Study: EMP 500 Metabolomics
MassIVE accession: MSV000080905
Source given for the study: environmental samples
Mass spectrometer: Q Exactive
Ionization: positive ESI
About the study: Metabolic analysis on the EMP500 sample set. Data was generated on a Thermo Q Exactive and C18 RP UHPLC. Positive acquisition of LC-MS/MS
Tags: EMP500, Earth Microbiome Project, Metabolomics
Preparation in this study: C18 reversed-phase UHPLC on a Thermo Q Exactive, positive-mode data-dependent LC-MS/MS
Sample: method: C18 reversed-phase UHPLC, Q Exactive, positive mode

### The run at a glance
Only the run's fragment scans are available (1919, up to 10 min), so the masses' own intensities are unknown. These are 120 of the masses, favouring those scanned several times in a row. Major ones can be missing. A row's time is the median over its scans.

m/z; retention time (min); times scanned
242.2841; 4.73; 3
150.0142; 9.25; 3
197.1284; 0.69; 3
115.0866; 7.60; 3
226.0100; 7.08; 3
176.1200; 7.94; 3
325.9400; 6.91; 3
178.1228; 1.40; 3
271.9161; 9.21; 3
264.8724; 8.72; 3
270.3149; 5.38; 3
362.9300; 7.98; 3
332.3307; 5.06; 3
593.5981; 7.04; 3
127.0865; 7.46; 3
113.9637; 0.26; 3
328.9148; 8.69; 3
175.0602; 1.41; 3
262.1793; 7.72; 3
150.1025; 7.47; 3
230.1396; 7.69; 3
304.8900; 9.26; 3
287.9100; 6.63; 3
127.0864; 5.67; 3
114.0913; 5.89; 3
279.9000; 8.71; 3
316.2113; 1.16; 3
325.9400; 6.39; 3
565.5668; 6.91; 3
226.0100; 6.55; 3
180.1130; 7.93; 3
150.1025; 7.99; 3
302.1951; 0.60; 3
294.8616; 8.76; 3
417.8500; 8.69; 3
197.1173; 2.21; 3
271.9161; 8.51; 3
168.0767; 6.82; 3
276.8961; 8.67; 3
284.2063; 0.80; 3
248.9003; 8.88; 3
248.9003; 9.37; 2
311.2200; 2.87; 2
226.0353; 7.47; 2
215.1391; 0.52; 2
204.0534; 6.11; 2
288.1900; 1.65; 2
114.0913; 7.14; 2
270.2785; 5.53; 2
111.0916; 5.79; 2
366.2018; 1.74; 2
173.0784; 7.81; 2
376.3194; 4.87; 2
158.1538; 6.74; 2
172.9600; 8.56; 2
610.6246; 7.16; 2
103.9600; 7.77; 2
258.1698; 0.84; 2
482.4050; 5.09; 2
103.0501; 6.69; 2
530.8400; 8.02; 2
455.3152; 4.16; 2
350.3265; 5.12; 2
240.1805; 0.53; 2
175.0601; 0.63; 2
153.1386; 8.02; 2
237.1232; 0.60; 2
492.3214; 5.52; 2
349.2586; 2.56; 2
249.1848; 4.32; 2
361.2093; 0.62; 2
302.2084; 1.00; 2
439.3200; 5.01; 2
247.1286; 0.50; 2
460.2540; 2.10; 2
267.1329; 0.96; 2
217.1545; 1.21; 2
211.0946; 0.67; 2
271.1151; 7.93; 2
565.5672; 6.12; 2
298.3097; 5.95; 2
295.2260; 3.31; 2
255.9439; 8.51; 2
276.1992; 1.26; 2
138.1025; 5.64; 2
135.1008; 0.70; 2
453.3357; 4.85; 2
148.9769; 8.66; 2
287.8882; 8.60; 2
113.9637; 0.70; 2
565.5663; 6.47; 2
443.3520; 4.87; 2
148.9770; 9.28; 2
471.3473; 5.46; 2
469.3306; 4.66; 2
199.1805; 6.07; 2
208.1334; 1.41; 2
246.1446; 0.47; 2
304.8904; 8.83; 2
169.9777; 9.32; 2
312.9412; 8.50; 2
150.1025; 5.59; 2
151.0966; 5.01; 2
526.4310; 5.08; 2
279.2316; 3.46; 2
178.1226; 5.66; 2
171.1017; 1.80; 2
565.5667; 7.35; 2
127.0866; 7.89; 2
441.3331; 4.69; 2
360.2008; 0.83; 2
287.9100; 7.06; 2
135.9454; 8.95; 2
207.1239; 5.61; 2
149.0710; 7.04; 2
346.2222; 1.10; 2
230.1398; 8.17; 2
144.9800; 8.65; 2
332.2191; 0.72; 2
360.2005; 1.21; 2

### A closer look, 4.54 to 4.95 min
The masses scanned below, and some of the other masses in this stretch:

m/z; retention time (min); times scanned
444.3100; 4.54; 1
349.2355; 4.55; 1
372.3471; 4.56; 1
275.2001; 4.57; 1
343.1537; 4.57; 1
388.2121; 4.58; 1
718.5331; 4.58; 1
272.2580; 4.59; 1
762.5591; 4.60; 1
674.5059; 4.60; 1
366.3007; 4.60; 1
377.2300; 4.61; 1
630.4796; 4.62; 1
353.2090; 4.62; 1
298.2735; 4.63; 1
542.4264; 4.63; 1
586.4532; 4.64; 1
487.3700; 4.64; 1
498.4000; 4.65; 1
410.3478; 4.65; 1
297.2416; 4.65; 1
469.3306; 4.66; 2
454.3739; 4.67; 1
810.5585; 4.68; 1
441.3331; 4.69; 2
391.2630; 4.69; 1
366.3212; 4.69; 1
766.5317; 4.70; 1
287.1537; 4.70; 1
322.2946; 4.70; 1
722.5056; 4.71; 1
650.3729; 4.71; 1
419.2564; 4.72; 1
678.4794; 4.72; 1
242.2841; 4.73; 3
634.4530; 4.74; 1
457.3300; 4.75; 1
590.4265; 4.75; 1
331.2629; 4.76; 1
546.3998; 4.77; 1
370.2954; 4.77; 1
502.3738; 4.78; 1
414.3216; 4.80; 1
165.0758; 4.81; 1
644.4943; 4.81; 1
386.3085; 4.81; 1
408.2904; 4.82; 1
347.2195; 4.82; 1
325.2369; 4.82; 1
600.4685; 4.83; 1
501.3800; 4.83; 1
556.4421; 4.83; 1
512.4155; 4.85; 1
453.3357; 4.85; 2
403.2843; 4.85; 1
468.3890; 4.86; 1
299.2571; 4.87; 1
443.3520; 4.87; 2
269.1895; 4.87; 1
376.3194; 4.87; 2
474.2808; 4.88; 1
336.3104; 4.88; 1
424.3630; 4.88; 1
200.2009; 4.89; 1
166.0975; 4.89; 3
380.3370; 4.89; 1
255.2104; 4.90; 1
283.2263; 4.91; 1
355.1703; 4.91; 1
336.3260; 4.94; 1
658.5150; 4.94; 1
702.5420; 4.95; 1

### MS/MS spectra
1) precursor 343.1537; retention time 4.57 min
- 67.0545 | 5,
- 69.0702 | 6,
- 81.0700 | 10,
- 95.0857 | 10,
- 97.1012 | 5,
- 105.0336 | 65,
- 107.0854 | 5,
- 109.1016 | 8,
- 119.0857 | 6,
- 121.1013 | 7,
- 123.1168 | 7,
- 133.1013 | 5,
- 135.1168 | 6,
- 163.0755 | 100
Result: Composition C20H23O5+; not identified further. Likely class: Benzene and substituted derivatives.
Fragment ions: 163.0755 C10H11O2+; 135.1168 C10H15+; 133.1013 C10H13+; 123.1168 C9H15+; 121.1013 C9H13+; 119.0857 C9H11+; 109.1016 C8H13+; 107.0854 C8H11+; 105.0336 C7H5O+; 97.1012 C7H13+; 95.0857 C7H11+; 81.0700 C6H9+; 69.0702 C5H9+; 67.0545 C5H7+

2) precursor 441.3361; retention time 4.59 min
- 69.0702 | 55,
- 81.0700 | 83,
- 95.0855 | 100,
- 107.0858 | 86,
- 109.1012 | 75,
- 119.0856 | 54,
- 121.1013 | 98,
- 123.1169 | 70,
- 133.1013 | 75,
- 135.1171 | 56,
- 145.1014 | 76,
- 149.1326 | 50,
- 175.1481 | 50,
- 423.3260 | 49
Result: Composition C29H45O3+; not identified further.
Fragment ions: 423.3260 C29H43O2+ (H2O lost); 175.1481 C13H19+; 149.1326 C11H17+; 145.1014 C11H13+; 135.1171 C10H15+; 133.1013 C10H13+; 123.1169 C9H15+; 121.1013 C9H13+; 119.0856 C9H11+; 109.1012 C8H13+; 107.0858 C8H11+; 95.0855 C7H11+; 81.0700 C6H9+; 69.0702 C5H9+

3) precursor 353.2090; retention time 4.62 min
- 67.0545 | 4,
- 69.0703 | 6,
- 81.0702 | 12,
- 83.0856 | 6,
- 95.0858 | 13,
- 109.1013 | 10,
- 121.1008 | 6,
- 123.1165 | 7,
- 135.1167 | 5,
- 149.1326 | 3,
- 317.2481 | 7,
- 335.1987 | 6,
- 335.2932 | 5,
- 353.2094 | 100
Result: Composition C21H30NaO3+; not identified further. This ion alone may not settle the call.
Fragment ions: 353.2094 C21H30NaO3+ (precursor); 335.1987 C21H28NaO2+ (H2O lost); 149.1326 C11H17+; 135.1167 C10H15+; 123.1165 C9H15+; 121.1008 C9H13+; 109.1013 C8H13+; 95.0858 C7H11+; 83.0856 C6H11+; 81.0702 C6H9+; 69.0703 C5H9+; 67.0545 C5H7+

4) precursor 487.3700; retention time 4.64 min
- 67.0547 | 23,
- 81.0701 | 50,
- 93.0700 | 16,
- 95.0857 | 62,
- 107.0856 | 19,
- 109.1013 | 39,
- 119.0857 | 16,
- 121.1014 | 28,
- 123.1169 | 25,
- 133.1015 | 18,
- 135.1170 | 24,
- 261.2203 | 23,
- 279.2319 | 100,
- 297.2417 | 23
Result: By mass alone: 135.1170 C10H15+, 133.1015 C10H13+, 123.1169 C9H15+, 121.1014 C9H13+, 119.0857 C9H11+, 109.1013 C8H13+, 107.0856 C8H11+, 95.0857 C7H11+, 93.0700 C7H9+, 81.0701 C6H9+, 67.0547 C5H7+. Formula: undetermined. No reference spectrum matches.

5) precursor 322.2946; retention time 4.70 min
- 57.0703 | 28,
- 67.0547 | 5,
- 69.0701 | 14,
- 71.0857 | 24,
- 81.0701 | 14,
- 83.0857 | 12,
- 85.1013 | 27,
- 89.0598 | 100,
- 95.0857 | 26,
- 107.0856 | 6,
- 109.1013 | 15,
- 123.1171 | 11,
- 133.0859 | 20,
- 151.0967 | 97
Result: Tentatively 2-[2-(2-undecoxyethoxy)ethoxy]ethanol, CCCCCCCCCCCOCCOCCOCCO or a related isomer (C17H36O4, [M+NH4]+).
Fragment ions: 151.0967 C6H15O4+; 123.1171 C9H15+; 109.1013 C8H13+; 107.0856 C8H11+; 95.0857 C7H11+; 85.1013 C6H13+; 83.0857 C6H11+; 81.0701 C6H9+; 71.0857 C5H11+; 69.0701 C5H9+; 67.0547 C5H7+; 57.0703 C4H9+

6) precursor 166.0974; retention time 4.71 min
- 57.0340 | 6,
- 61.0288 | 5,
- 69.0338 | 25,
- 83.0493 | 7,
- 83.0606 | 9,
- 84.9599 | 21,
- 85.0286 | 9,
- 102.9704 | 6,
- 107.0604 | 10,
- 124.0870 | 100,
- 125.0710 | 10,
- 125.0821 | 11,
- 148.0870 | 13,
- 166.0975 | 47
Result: Likely formula C8H11N3O ([M+H]+, ion C8H12N3O+).
Fragment ions: 166.0975 C8H12N3O+ (precursor); 148.0870 C8H10N3+ (H2O lost); 125.0710 C6H9N2O+ (C2H3N lost); 124.0870 C6H10N3+ (C2H2O lost); 107.0604 C6H7N2+ (C2H5NO lost); 83.0606 C4H7N2+ (C4H5NO lost); 83.0493 C5H7O+ (C3H5N3 lost); 69.0338 C4H5O+ (C4H7N3 lost); 57.0340 C3H5O+

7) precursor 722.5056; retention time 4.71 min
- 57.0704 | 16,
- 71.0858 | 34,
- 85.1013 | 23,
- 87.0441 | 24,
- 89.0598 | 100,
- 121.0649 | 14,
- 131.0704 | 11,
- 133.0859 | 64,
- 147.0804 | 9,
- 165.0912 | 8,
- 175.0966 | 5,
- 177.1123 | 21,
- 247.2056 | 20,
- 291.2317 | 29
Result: Tentatively CCCCCCCCCc1ccc(OCCOCCOCCOCCOCCOCCOCCOCCOCCOCCOCCO)cc1 or a related isomer (C37H68O12, [M+NH4]+). Likely class: Phenol ethers.
Fragment ions: 291.2317 C19H31O2+; 247.2056 C17H27O+; 177.1123 C8H17O4+; 175.0966 C8H15O4+; 165.0912 C10H13O2+; 147.0804 C10H11O+; 133.0859 C6H13O3+; 131.0704 C6H11O3+; 121.0649 C8H9O+; 89.0598 C4H9O2+; 87.0441 C4H7O2+; 85.1013 C6H13+; 71.0858 C5H11+; 57.0704 C4H9+
Ranked candidates for C37H68O12 [M+NH4]+: CCCCCCCCCc1ccc(OCCOCCOCCOCCOCCOCCOCCOCCOCCOCCOCCO)cc1 (0.37); CCCCCCC(C)(C)c1ccc(OCCOCCOCCOCCOCCOCCOCCOCCOCCOCCOCCO)cc1 (0.11); CCC(C)CCC(CC)c1ccc(OCCOCCOCCOCCOCCOCCOCCOCCOCCOCCOCCO)cc1 (0.06); something else (0.46)

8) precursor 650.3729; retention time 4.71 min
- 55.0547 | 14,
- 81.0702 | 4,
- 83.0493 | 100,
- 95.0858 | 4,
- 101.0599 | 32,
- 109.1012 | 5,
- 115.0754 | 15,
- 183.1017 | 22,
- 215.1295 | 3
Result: Likely formula C31H52O13 ([M+NH4]+, ion C31H56NO13+). Likely class: Carboxylic acids and derivatives.
Fragment ions: 183.1017 C10H15O3+; 115.0754 C6H11O2+; 109.1012 C8H13+; 101.0599 C5H9O2+; 83.0493 C5H7O+; 55.0547 C4H7+
Ranked candidates for C31H52O13 [M+NH4]+: COC(=O)C(OC(=O)C(OC(=O)C(OC(=O)C(OC(=O)C(OC(=O)C(O)C(C)C)C(C)C)C(C)C)C(C)C)C(C)C)C(C)C (0.10); something else (0.90)

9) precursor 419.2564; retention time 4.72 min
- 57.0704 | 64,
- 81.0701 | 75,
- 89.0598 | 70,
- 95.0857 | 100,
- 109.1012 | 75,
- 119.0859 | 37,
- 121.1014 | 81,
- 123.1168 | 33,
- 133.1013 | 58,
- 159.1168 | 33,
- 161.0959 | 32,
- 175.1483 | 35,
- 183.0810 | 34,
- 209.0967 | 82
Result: By mass alone: 159.1168 C12H15+, 133.1013 C10H13+, 123.1168 C9H15+, 121.1014 C9H13+, 119.0859 C9H11+, 109.1012 C8H13+, 95.0857 C7H11+, 89.0598 C4H9O2+, 81.0701 C6H9+, 57.0704 C4H9+. Often a marker: 89.0598 (polyethylene glycol unit); isomers are possible. Tentative formulas, best first: C21H40O6P+ 0.34. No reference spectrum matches.

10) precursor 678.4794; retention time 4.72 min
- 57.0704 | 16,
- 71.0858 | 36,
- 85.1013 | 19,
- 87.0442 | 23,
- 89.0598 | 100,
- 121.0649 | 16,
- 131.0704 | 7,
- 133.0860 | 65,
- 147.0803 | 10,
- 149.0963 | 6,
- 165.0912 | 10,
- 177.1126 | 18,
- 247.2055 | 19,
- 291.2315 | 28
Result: Tentatively CCCCCCCCCc1ccc(OCCOCCOCCOCCOCCOCCOCCOCCOCCOCCO)cc1 or a related isomer (C35H64O11, [M+NH4]+). Likely class: Phenol ethers.
Fragment ions: 291.2315 C19H31O2+; 247.2055 C17H27O+; 177.1126 C8H17O4+; 165.0912 C10H13O2+; 149.0963 C10H13O+; 147.0803 C10H11O+; 133.0860 C6H13O3+; 131.0704 C6H11O3+; 121.0649 C8H9O+; 89.0598 C4H9O2+; 87.0442 C4H7O2+; 85.1013 C6H13+; 71.0858 C5H11+; 57.0704 C4H9+
Ranked candidates for C35H64O11 [M+NH4]+: CCCCCCCCCc1ccc(OCCOCCOCCOCCOCCOCCOCCOCCOCCOCCO)cc1 (0.18); CCCCCCC(C)(C)c1ccc(OCCOCCOCCOCCOCCOCCOCCOCCOCCOCCO)cc1 (0.14); CC(C)CC(C)CC(C)c1ccc(OCCOCCOCCOCCOCCOCCOCCOCCOCCOCCO)cc1 (0.06); something else (0.62)

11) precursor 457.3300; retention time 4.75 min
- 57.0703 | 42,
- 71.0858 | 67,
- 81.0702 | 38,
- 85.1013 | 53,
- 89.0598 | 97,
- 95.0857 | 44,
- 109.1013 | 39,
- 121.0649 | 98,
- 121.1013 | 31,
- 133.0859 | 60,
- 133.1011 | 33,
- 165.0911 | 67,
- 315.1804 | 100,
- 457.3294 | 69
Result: Composition C29H45O4+; not identified further. This scan alone may not settle the call.
Fragment ions: 457.3294 C29H45O4+ (precursor); 165.0911 C10H13O2+; 133.1011 C10H13+; 121.1013 C9H13+; 121.0649 C8H9O+; 109.1013 C8H13+; 95.0857 C7H11+; 85.1013 C6H13+; 81.0702 C6H9+; 71.0858 C5H11+; 57.0703 C4H9+

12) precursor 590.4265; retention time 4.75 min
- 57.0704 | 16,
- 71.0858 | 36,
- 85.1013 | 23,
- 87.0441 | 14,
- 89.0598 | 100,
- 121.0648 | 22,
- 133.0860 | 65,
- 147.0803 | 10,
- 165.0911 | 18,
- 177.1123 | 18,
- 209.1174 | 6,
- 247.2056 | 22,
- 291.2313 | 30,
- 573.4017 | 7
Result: Tentatively CCCCCCCCCc1ccc(OCCOCCOCCOCCOCCOCCOCCOCCO)cc1 or a related isomer (C31H56O9, [M+NH4]+). Likely class: Phenol ethers.
Fragment ions: 573.4017 C31H57O9+ (NH3 lost); 291.2313 C19H31O2+; 247.2056 C17H27O+; 209.1174 C12H17O3+; 165.0911 C10H13O2+; 147.0803 C10H11O+; 121.0648 C8H9O+; 87.0441 C4H7O2+; 85.1013 C6H13+; 71.0858 C5H11+; 57.0704 C4H9+
Ranked candidates for C31H56O9 [M+NH4]+: CCCCCCCCCc1ccc(OCCOCCOCCOCCOCCOCCOCCOCCO)cc1 (0.30); CCCCCCC(C)(C)c1ccc(OCCOCCOCCOCCOCCOCCOCCOCCO)cc1 (0.20); something else (0.50)

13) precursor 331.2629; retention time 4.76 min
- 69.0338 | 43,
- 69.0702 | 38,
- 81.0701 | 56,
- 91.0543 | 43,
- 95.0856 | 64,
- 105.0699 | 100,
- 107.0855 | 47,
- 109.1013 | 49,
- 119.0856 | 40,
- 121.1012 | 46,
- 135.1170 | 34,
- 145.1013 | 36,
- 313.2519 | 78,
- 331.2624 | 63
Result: Composition C22H35O2+; not identified further. Likely class: Fatty Acyls.
Fragment ions: 331.2624 C22H35O2+ (precursor); 313.2519 C22H33O+ (H2O lost); 145.1013 C11H13+; 135.1170 C10H15+; 121.1012 C9H13+; 119.0856 C9H11+; 109.1013 C8H13+; 107.0855 C8H11+; 105.0699 C8H9+; 95.0856 C7H11+; 91.0543 C7H7+; 81.0701 C6H9+; 69.0702 C5H9+; 69.0338 C4H5O+

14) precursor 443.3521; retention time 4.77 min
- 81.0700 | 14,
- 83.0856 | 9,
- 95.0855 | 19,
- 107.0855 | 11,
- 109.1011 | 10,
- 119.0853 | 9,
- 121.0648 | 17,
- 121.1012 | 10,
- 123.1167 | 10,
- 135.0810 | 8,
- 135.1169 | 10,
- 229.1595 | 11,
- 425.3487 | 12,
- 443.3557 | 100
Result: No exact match. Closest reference: Ergosterol peroxide, CC(C)C(C)C=CC(C)C1CCC2C1(C)CCC1C23C=CC2(CC(O)CCC12C)OO3 ([M+H]+ 429.3363), shifted by +14.0157 (+CH2). That gives C29H46O3 ([M+H]+). Reads as one more CH2 (methylated form or homolog). The formula is firmer than the structure.
Fragment ions: 443.3557 C29H47O3+ (precursor); 229.1595 C16H21O+; 135.1169 C10H15+; 135.0810 C9H11O+; 123.1167 C9H15+; 121.1012 C9H13+; 121.0648 C8H9O+; 119.0853 C9H11+; 109.1011 C8H13+; 107.0855 C8H11+; 95.0855 C7H11+; 83.0856 C6H11+; 81.0700 C6H9+

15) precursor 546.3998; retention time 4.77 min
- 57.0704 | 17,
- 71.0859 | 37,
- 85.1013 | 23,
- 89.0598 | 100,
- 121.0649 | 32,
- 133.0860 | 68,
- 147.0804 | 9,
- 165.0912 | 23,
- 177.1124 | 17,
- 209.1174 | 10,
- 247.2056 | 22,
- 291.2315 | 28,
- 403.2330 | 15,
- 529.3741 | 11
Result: Tentatively CCCCCCCCCc1ccc(OCCOCCOCCOCCOCCOCCOCCO)cc1 or a related isomer (C29H52O8, [M+NH4]+). Likely class: Benzene and substituted derivatives.
Fragment ions: 529.3741 C29H53O8+ (NH3 lost); 403.2330 C20H35O8+; 291.2315 C19H31O2+; 247.2056 C17H27O+; 209.1174 C12H17O3+; 165.0912 C10H13O2+; 147.0804 C10H11O+; 121.0649 C8H9O+; 85.1013 C6H13+; 71.0859 C5H11+; 57.0704 C4H9+
Ranked candidates for C29H52O8 [M+NH4]+: CCCCCCCCCc1ccc(OCCOCCOCCOCCOCCOCCOCCO)cc1 (0.22); CCCCCCC(C)(C)c1ccc(OCCOCCOCCOCCOCCOCCOCCO)cc1 (0.18); something else (0.60)

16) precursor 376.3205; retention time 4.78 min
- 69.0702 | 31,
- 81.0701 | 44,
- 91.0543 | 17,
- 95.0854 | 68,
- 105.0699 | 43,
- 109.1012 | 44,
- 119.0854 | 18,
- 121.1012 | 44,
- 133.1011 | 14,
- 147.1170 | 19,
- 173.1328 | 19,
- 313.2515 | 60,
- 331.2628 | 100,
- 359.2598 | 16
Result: Best ion formula, uncertain: C24H42NO2+.
Fragment ions: 331.2628 C22H35O2+ (C2H7N lost); 313.2515 C22H33O+; 173.1328 C13H17+; 147.1170 C11H15+; 133.1011 C10H13+; 121.1012 C9H13+; 119.0854 C9H11+; 109.1012 C8H13+; 105.0699 C8H9+; 95.0854 C7H11+; 91.0543 C7H7+; 81.0701 C6H9+; 69.0702 C5H9+

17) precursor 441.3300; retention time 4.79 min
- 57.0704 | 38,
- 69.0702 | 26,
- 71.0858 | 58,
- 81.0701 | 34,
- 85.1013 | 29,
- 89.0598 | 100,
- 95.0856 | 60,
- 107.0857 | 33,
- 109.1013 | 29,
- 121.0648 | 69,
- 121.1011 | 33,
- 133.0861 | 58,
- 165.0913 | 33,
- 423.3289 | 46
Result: By mass alone: 121.1011 C9H13+, 109.1013 C8H13+, 107.0857 C8H11+, 95.0856 C7H11+, 89.0598 C4H9O2+, 85.1013 C6H13+, 81.0701 C6H9+, 71.0858 C5H11+, 69.0702 C5H9+, 57.0704 C4H9+. Often a marker: 89.0598 (polyethylene glycol unit); isomers are possible. Tentative formulas, best first: C24H45N2O5+ 0.13. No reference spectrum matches.

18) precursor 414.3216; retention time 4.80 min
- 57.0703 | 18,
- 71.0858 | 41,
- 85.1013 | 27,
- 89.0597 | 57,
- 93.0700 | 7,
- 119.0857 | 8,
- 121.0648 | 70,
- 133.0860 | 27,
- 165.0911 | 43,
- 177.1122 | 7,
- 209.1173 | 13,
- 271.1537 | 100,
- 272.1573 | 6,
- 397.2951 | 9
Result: Tentatively nonoxynol 4, CCCCCCCCCc1ccc(OCCOCCOCCOCCO)cc1 or a related isomer (C23H40O5, [M+NH4]+).
Fragment ions: 397.2951 C23H41O5+ (NH3 lost); 271.1537 C14H23O5+; 209.1173 C12H17O3+; 165.0911 C10H13O2+; 121.0648 C8H9O+; 119.0857 C9H11+; 93.0700 C7H9+; 85.1013 C6H13+; 71.0858 C5H11+; 57.0703 C4H9+

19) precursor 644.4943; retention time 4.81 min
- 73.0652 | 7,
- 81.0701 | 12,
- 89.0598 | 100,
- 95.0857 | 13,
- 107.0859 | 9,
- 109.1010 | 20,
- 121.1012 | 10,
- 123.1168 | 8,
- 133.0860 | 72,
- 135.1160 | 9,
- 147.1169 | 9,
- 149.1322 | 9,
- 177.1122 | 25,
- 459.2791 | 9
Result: Likely formula C32H66O11 ([M+NH4]+, ion C32H70NO11+).
Fragment ions: 459.2791 C20H43O11+; 177.1122 C8H17O4+; 149.1322 C11H17+; 147.1169 C11H15+; 135.1160 C10H15+; 133.0860 C6H13O3+; 123.1168 C9H15+; 121.1012 C9H13+; 109.1010 C8H13+; 107.0859 C8H11+; 95.0857 C7H11+; 89.0598 C4H9O2+; 81.0701 C6H9+; 73.0652 C4H9O+
Ranked candidates for C32H66O11 [M+NH4]+: CCCCCCCCCCCCOCCOCCOCCOCCOCCOCCOCCOCCOCCOCCO (0.49); something else (0.51)

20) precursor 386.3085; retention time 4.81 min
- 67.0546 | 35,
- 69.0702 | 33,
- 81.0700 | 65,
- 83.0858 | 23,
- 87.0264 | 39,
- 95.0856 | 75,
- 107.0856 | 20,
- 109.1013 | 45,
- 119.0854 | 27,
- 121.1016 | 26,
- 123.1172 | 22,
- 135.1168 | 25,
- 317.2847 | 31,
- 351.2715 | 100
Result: Formula C22H43NO2S ([M+H]+), rings plus double bonds: 2. No structure assigned.
Fragment ions: 351.2715 C22H39OS+ (H2O + NH3 lost); 317.2847 C22H37O+; 135.1168 C10H15+; 123.1172 C9H15+; 121.1016 C9H13+; 119.0854 C9H11+; 109.1013 C8H13+; 107.0856 C8H11+; 95.0856 C7H11+; 87.0264 C4H7S+; 83.0858 C6H11+; 81.0700 C6H9+; 69.0702 C5H9+; 67.0546 C5H7+

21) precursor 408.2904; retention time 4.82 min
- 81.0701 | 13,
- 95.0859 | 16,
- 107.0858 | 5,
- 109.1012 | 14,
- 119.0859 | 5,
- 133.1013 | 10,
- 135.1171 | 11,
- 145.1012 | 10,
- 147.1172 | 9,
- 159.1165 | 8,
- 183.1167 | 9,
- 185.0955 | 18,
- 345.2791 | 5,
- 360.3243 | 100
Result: Comes out with scan 20, and together they fit one molecule, C22H43NO2S, as [M+H]+ there and [M+Na]+ here. Going by this scan only: By mass alone: 159.1165 C12H15+, 147.1172 C11H15+, 145.1012 C11H13+, 135.1171 C10H15+, 133.1013 C10H13+, 119.0859 C9H11+, 109.1012 C8H13+, 107.0858 C8H11+, 95.0859 C7H11+, 81.0701 C6H9+. Formula: undetermined. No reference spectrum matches.

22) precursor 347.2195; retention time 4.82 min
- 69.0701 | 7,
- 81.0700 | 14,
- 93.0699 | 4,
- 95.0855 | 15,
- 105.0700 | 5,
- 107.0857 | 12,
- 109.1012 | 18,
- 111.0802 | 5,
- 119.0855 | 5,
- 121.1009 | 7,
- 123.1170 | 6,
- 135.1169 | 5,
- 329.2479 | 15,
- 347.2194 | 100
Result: Likely formula C19H32O4 ([M+Na]+, ion C19H32NaO4+).
Fragment ions: 347.2194 C19H32NaO4+ (precursor); 135.1169 C10H15+; 123.1170 C9H15+; 121.1009 C9H13+; 119.0855 C9H11+; 111.0802 C7H11O+; 109.1012 C8H13+; 107.0857 C8H11+; 105.0700 C8H9+; 95.0855 C7H11+; 93.0699 C7H9+; 81.0700 C6H9+; 69.0701 C5H9+

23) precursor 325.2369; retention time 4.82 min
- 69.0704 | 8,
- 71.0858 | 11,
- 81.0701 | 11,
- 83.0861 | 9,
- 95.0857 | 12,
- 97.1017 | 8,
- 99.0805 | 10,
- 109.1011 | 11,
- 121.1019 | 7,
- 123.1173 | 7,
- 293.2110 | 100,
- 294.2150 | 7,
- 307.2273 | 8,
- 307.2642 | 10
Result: Comes out with scan 22, and together they fit one molecule, C19H32O4, as [M+Na]+ there and [M+H]+ here. Tentatively the lipid FA 18:3;O2 methyl ester (C19H32O4, [M+H]+).
Fragment ions: 307.2273 C19H31O3+ (H2O lost); 293.2110 C18H29O3+ (CH4O lost); 123.1173 C9H15+; 121.1019 C9H13+; 109.1011 C8H13+; 99.0805 C6H11O+; 97.1017 C7H13+; 95.0857 C7H11+; 83.0861 C6H11+; 81.0701 C6H9+; 71.0858 C5H11+; 69.0704 C5H9+

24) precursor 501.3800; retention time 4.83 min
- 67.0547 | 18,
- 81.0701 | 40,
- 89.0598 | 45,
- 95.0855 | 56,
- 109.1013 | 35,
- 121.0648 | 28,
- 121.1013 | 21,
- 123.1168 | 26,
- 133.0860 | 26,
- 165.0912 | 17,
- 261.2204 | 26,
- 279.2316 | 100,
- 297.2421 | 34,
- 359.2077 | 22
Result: By mass alone: 123.1168 C9H15+, 121.1013 C9H13+, 109.1013 C8H13+, 95.0855 C7H11+, 89.0598 C4H9O2+, 81.0701 C6H9+, 67.0547 C5H7+. Often a marker: 89.0598 (polyethylene glycol unit); isomers are possible. Tentative formulas, best first: C28H53O7+ 0.36. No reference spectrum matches.

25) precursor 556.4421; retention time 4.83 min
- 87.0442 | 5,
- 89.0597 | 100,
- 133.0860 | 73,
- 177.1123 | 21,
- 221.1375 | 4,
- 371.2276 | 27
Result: Likely Octaethylene glycol monododecyl ether, CCCCCCCCCCCCOCCOCCOCCOCCOCCOCCOCCOCCO or a close isomer (C28H58O9, [M+NH4]+).
Fragment ions: 371.2276 C16H35O9+; 221.1375 C10H21O5+; 177.1123 C8H17O4+; 133.0860 C6H13O3+; 89.0597 C4H9O2+; 87.0442 C4H7O2+

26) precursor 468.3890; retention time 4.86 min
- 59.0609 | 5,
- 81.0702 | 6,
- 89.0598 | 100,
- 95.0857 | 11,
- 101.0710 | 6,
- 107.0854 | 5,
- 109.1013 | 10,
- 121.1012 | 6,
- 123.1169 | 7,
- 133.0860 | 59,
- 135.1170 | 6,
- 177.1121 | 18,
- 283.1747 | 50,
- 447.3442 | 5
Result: Likely formula C24H50O7 ([M+NH4]+, ion C24H54NO7+).
Fragment ions: 283.1747 C12H27O7+; 135.1170 C10H15+; 123.1169 C9H15+; 121.1012 C9H13+; 109.1013 C8H13+; 107.0854 C8H11+; 95.0857 C7H11+; 81.0702 C6H9+
Ranked candidates for C24H50O7 [M+NH4]+: Hexaethylene glycol monododecyl ether, CCCCCCCCCCCCOCCOCCOCCOCCOCCOCCO (0.38); CCCCCCCCCCC(C)OCCOCCOCCOCCOCCOCCO (in silico) (0.05); something else (0.57)

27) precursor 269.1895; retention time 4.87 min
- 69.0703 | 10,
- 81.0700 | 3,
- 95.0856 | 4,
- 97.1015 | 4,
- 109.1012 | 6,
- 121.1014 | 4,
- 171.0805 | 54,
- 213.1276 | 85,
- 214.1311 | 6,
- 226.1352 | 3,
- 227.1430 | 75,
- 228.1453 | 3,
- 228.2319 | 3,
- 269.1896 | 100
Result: Composition C19H25O+; not identified further.
Fragment ions: 269.1896 C19H25O+ (precursor); 227.1430 C16H19O+ (C3H6 lost); 213.1276 C15H17O+ (C4H8 lost); 171.0805 C12H11O+ (C7H14 lost); 121.1014 C9H13+; 109.1012 C8H13+; 97.1015 C7H13+; 95.0856 C7H11+; 69.0703 C5H9+

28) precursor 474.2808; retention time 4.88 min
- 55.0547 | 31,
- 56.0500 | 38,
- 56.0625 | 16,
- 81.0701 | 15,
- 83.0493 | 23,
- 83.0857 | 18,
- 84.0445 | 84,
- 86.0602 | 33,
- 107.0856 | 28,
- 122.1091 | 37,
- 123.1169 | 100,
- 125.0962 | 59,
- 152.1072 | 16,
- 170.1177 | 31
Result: Likely formula C22H36N2O8 ([M+NH4]+, ion C22H40N3O8+). This ion alone may not settle the call.
Fragment ions: 170.1177 C9H16NO2+; 152.1072 C9H14NO+; 125.0962 C8H13O+; 123.1169 C9H15+; 107.0856 C8H11+; 86.0602 C4H8NO+; 84.0445 C4H6NO+; 83.0857 C6H11+; 83.0493 C5H7O+; 81.0701 C6H9+; 56.0500 C3H6N+; 55.0547 C4H7+

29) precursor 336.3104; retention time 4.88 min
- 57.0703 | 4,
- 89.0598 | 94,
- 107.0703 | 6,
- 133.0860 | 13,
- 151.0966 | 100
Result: Likely Triethylene Glycol Monododecyl Ether, CCCCCCCCCCCCOCCOCCOCCO or a close isomer (C18H38O4, [M+NH4]+). Likely class: Organooxygen compounds.
Fragment ions: 151.0966 C6H15O4+; 107.0703 C4H11O3+

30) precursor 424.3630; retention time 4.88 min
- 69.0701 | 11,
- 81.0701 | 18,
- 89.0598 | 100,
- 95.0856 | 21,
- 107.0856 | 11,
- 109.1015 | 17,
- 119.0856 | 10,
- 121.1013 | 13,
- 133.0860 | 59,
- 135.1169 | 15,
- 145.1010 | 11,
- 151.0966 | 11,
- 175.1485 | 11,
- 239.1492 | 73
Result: Likely Laureth-5, CCCCCCCCCCCCOCCOCCOCCOCCOCCO or a close isomer (C22H46O6, [M+NH4]+). Likely class: Organooxygen compounds.
Fragment ions: 239.1492 C10H23O6+; 175.1485 C13H19+; 151.0966 C6H15O4+; 145.1010 C11H13+; 135.1169 C10H15+; 121.1013 C9H13+; 119.0856 C9H11+; 109.1015 C8H13+; 107.0856 C8H11+; 95.0856 C7H11+; 81.0701 C6H9+; 69.0701 C5H9+
Ranked candidates for C22H46O6 [M+NH4]+: Laureth-5, CCCCCCCCCCCCOCCOCCOCCOCCOCCO (0.19); CCCCCCCCCCC(C)OCCOCCOCCOCCOCCO (0.08); CCCCCCCCCC(CC)OCCOCCOCCOCCOCCO (0.05); something else (0.68)

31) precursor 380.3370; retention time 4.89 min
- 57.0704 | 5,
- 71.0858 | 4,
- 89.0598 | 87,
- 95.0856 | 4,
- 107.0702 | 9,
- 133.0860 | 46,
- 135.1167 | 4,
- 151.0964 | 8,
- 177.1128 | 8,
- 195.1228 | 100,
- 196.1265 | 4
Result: Tentatively 3,6,9,12-Tetraoxatetracosan-1-ol, CCCCCCCCCCCCOCCOCCOCCOCCO or a related isomer (C20H42O5, [M+NH4]+). Likely class: Organooxygen compounds.
Fragment ions: 195.1228 C8H19O5+; 151.0964 C6H15O4+; 107.0702 C4H11O3+; 95.0856 C7H11+; 57.0704 C4H9+

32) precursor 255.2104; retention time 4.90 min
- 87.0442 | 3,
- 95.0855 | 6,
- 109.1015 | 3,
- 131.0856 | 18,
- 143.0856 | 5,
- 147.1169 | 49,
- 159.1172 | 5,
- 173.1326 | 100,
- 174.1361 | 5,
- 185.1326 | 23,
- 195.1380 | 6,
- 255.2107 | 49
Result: Composition C19H27+; not identified further.
Fragment ions: 255.2107 C19H27+ (precursor); 185.1326 C14H17+ (C5H10 lost); 173.1326 C13H17+ (C6H10 lost); 159.1172 C12H15+ (C7H12 lost); 147.1169 C11H15+; 143.0856 C11H11+; 131.0856 C10H11+; 95.0855 C7H11+
Ranked candidates for C19H28O [M+H-H2O]+: 18-Norabieta-8,11,13-trien-4-ol, CC(C)c1ccc2c(c1)CCC1C(C)(O)CCCC21C (0.10); something else (0.90)

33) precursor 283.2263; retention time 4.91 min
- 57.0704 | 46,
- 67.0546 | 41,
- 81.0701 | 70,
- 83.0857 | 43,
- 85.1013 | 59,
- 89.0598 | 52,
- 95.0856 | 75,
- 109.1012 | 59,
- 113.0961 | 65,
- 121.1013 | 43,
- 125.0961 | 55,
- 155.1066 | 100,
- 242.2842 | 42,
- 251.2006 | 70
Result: Tentatively the lipid FA 16:2;O methyl ester (C17H30O3, [M+H]+).
Fragment ions: 251.2006 C16H27O2+ (CH4O lost); 155.1066 C9H15O2+; 125.0961 C8H13O+; 121.1013 C9H13+; 113.0961 C7H13O+; 109.1012 C8H13+; 95.0856 C7H11+; 85.1013 C6H13+; 83.0857 C6H11+; 81.0701 C6H9+; 67.0546 C5H7+; 57.0704 C4H9+

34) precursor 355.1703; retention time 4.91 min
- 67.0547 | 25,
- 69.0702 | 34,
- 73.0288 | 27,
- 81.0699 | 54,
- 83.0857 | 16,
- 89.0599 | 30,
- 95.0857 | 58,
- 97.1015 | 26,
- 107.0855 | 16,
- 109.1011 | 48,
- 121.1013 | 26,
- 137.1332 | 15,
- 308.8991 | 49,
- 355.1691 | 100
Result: By mass alone: 137.1332 C10H17+, 121.1013 C9H13+, 109.1011 C8H13+, 107.0855 C8H11+, 97.1015 C7H13+, 95.0857 C7H11+, 89.0599 C4H9O2+, 83.0857 C6H11+, 81.0699 C6H9+, 73.0288 C3H5O2+, 69.0702 C5H9+, 67.0547 C5H7+. Often a marker: 89.0599 (polyethylene glycol unit); isomers are possible. Formula: undetermined. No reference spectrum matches.

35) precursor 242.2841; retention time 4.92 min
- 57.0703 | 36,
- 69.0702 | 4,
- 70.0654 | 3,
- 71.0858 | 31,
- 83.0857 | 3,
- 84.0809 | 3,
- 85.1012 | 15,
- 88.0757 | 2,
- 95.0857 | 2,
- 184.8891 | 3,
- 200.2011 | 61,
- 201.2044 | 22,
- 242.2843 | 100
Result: Composition C16H36N+; not identified further.

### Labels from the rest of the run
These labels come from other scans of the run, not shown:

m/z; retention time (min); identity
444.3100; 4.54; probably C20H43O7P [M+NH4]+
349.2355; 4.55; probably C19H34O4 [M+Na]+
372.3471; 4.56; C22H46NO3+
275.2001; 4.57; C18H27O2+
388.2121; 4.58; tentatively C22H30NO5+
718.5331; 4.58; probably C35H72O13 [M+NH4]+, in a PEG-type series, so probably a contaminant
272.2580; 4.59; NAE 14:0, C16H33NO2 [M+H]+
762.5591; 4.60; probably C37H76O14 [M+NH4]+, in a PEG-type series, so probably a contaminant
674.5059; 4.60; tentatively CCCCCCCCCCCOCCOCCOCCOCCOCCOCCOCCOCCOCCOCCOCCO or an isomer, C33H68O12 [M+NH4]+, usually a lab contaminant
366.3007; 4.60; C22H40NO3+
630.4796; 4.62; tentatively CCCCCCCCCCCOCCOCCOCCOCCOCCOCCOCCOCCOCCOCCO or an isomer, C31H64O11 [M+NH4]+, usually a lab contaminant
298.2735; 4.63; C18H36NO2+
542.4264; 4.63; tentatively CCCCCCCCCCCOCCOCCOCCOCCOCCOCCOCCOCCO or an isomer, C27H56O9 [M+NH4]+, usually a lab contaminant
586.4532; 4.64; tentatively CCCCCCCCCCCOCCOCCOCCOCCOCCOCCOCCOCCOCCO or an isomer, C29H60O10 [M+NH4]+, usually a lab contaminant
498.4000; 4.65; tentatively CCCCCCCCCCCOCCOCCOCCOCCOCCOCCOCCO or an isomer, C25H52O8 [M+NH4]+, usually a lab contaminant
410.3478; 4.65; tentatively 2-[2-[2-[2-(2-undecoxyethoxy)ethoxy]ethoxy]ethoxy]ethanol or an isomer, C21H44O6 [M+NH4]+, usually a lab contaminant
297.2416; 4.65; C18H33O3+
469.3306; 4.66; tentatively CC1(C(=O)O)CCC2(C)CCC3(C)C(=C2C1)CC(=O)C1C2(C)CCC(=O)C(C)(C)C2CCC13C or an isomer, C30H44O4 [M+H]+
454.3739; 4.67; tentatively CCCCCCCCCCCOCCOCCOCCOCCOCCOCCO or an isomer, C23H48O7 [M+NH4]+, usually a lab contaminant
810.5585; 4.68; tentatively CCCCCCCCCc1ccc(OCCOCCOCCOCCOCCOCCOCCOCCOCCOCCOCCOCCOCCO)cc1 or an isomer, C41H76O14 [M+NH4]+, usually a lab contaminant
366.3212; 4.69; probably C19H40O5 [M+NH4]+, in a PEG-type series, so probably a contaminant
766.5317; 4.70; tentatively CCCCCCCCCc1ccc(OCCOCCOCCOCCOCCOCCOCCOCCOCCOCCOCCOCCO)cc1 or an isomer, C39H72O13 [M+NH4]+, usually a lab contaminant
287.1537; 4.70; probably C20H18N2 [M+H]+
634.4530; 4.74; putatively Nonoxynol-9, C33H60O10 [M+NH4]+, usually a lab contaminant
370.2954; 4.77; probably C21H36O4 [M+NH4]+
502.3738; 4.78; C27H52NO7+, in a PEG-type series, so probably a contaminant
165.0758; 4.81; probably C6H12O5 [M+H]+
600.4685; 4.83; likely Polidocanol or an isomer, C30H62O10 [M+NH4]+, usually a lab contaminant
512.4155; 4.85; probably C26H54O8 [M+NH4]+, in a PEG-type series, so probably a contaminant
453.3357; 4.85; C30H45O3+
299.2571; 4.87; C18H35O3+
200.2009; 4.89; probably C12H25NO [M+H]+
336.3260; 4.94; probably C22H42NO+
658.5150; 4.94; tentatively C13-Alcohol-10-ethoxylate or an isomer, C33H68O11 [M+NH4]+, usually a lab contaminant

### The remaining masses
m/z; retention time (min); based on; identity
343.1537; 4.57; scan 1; C20H23O5+
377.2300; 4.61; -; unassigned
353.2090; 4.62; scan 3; probably C21H30NaO3+
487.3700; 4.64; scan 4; unassigned
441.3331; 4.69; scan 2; C29H45O3+
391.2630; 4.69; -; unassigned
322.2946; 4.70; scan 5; tentatively 2-[2-(2-undecoxyethoxy)ethoxy]ethanol or an isomer, C17H36O4 [M+NH4]+, usually a lab contaminant
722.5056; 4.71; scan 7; tentatively CCCCCCCCCc1ccc(OCCOCCOCCOCCOCCOCCOCCOCCOCCOCCOCCO)cc1 or an isomer, C37H68O12 [M+NH4]+, usually a lab contaminant
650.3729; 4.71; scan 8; probably C31H52O13 [M+NH4]+
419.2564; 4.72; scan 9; unassigned
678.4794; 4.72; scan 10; tentatively CCCCCCCCCc1ccc(OCCOCCOCCOCCOCCOCCOCCOCCOCCOCCO)cc1 or an isomer, C35H64O11 [M+NH4]+, usually a lab contaminant
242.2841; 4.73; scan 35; probably C16H36N+
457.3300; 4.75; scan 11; probably C29H45O4+
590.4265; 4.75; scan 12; tentatively CCCCCCCCCc1ccc(OCCOCCOCCOCCOCCOCCOCCOCCO)cc1 or an isomer, C31H56O9 [M+NH4]+, usually a lab contaminant
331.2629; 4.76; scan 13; C22H35O2+
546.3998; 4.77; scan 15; tentatively CCCCCCCCCc1ccc(OCCOCCOCCOCCOCCOCCOCCO)cc1 or an isomer, C29H52O8 [M+NH4]+, usually a lab contaminant
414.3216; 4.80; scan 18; tentatively nonoxynol 4 or an isomer, C23H40O5 [M+NH4]+, usually a lab contaminant
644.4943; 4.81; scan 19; probably C32H66O11 [M+NH4]+, in a PEG-type series, so probably a contaminant
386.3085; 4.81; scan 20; probably C22H43NO2S [M+H]+
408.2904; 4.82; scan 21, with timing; probably [M+Na]+ of the molecule that gives 386.3085 (C22H43NO2S)
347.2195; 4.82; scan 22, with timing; probably [M+Na]+ of the molecule that gives 325.2369 (tentatively FA 18:3;O2 methyl ester)
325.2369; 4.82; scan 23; tentatively FA 18:3;O2 methyl ester, C19H32O4 [M+H]+
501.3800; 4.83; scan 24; unassigned
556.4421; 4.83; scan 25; likely Octaethylene glycol monododecyl ether or an isomer, C28H58O9 [M+NH4]+, usually a lab contaminant
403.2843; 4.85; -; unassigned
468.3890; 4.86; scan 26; probably C24H50O7 [M+NH4]+, in a PEG-type series, so probably a contaminant
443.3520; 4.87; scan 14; probably C29H46O3 [M+H]+
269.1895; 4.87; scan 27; C19H25O+
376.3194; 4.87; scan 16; tentatively C24H42NO2+
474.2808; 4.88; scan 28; probably C22H36N2O8 [M+NH4]+
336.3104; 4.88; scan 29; likely Triethylene Glycol Monododecyl Ether or an isomer, C18H38O4 [M+NH4]+, usually a lab contaminant
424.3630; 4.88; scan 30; likely Laureth-5 or an isomer, C22H46O6 [M+NH4]+, usually a lab contaminant
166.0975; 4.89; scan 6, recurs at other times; probably C8H11N3O [M+H]+ (perhaps background, or a peak's tail)
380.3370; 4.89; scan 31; tentatively 3,6,9,12-Tetraoxatetracosan-1-ol or an isomer, C20H42O5 [M+NH4]+, usually a lab contaminant
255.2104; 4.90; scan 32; C19H27+
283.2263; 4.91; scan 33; tentatively FA 16:2;O methyl ester, C17H30O3 [M+H]+
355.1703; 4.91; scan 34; unassigned
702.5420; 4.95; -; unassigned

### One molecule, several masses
- At 4.81 min, 2 masses probably come from one molecule, C22H43NO2S: 386.3085 [M+H]+ and 408.2904 [M+Na]+.
- At 4.82 min, 2 masses probably come from one molecule, tentatively FA 18:3;O2 methyl ester (C19H32O4): 325.2369 [M+H]+ and 347.2195 [M+Na]+.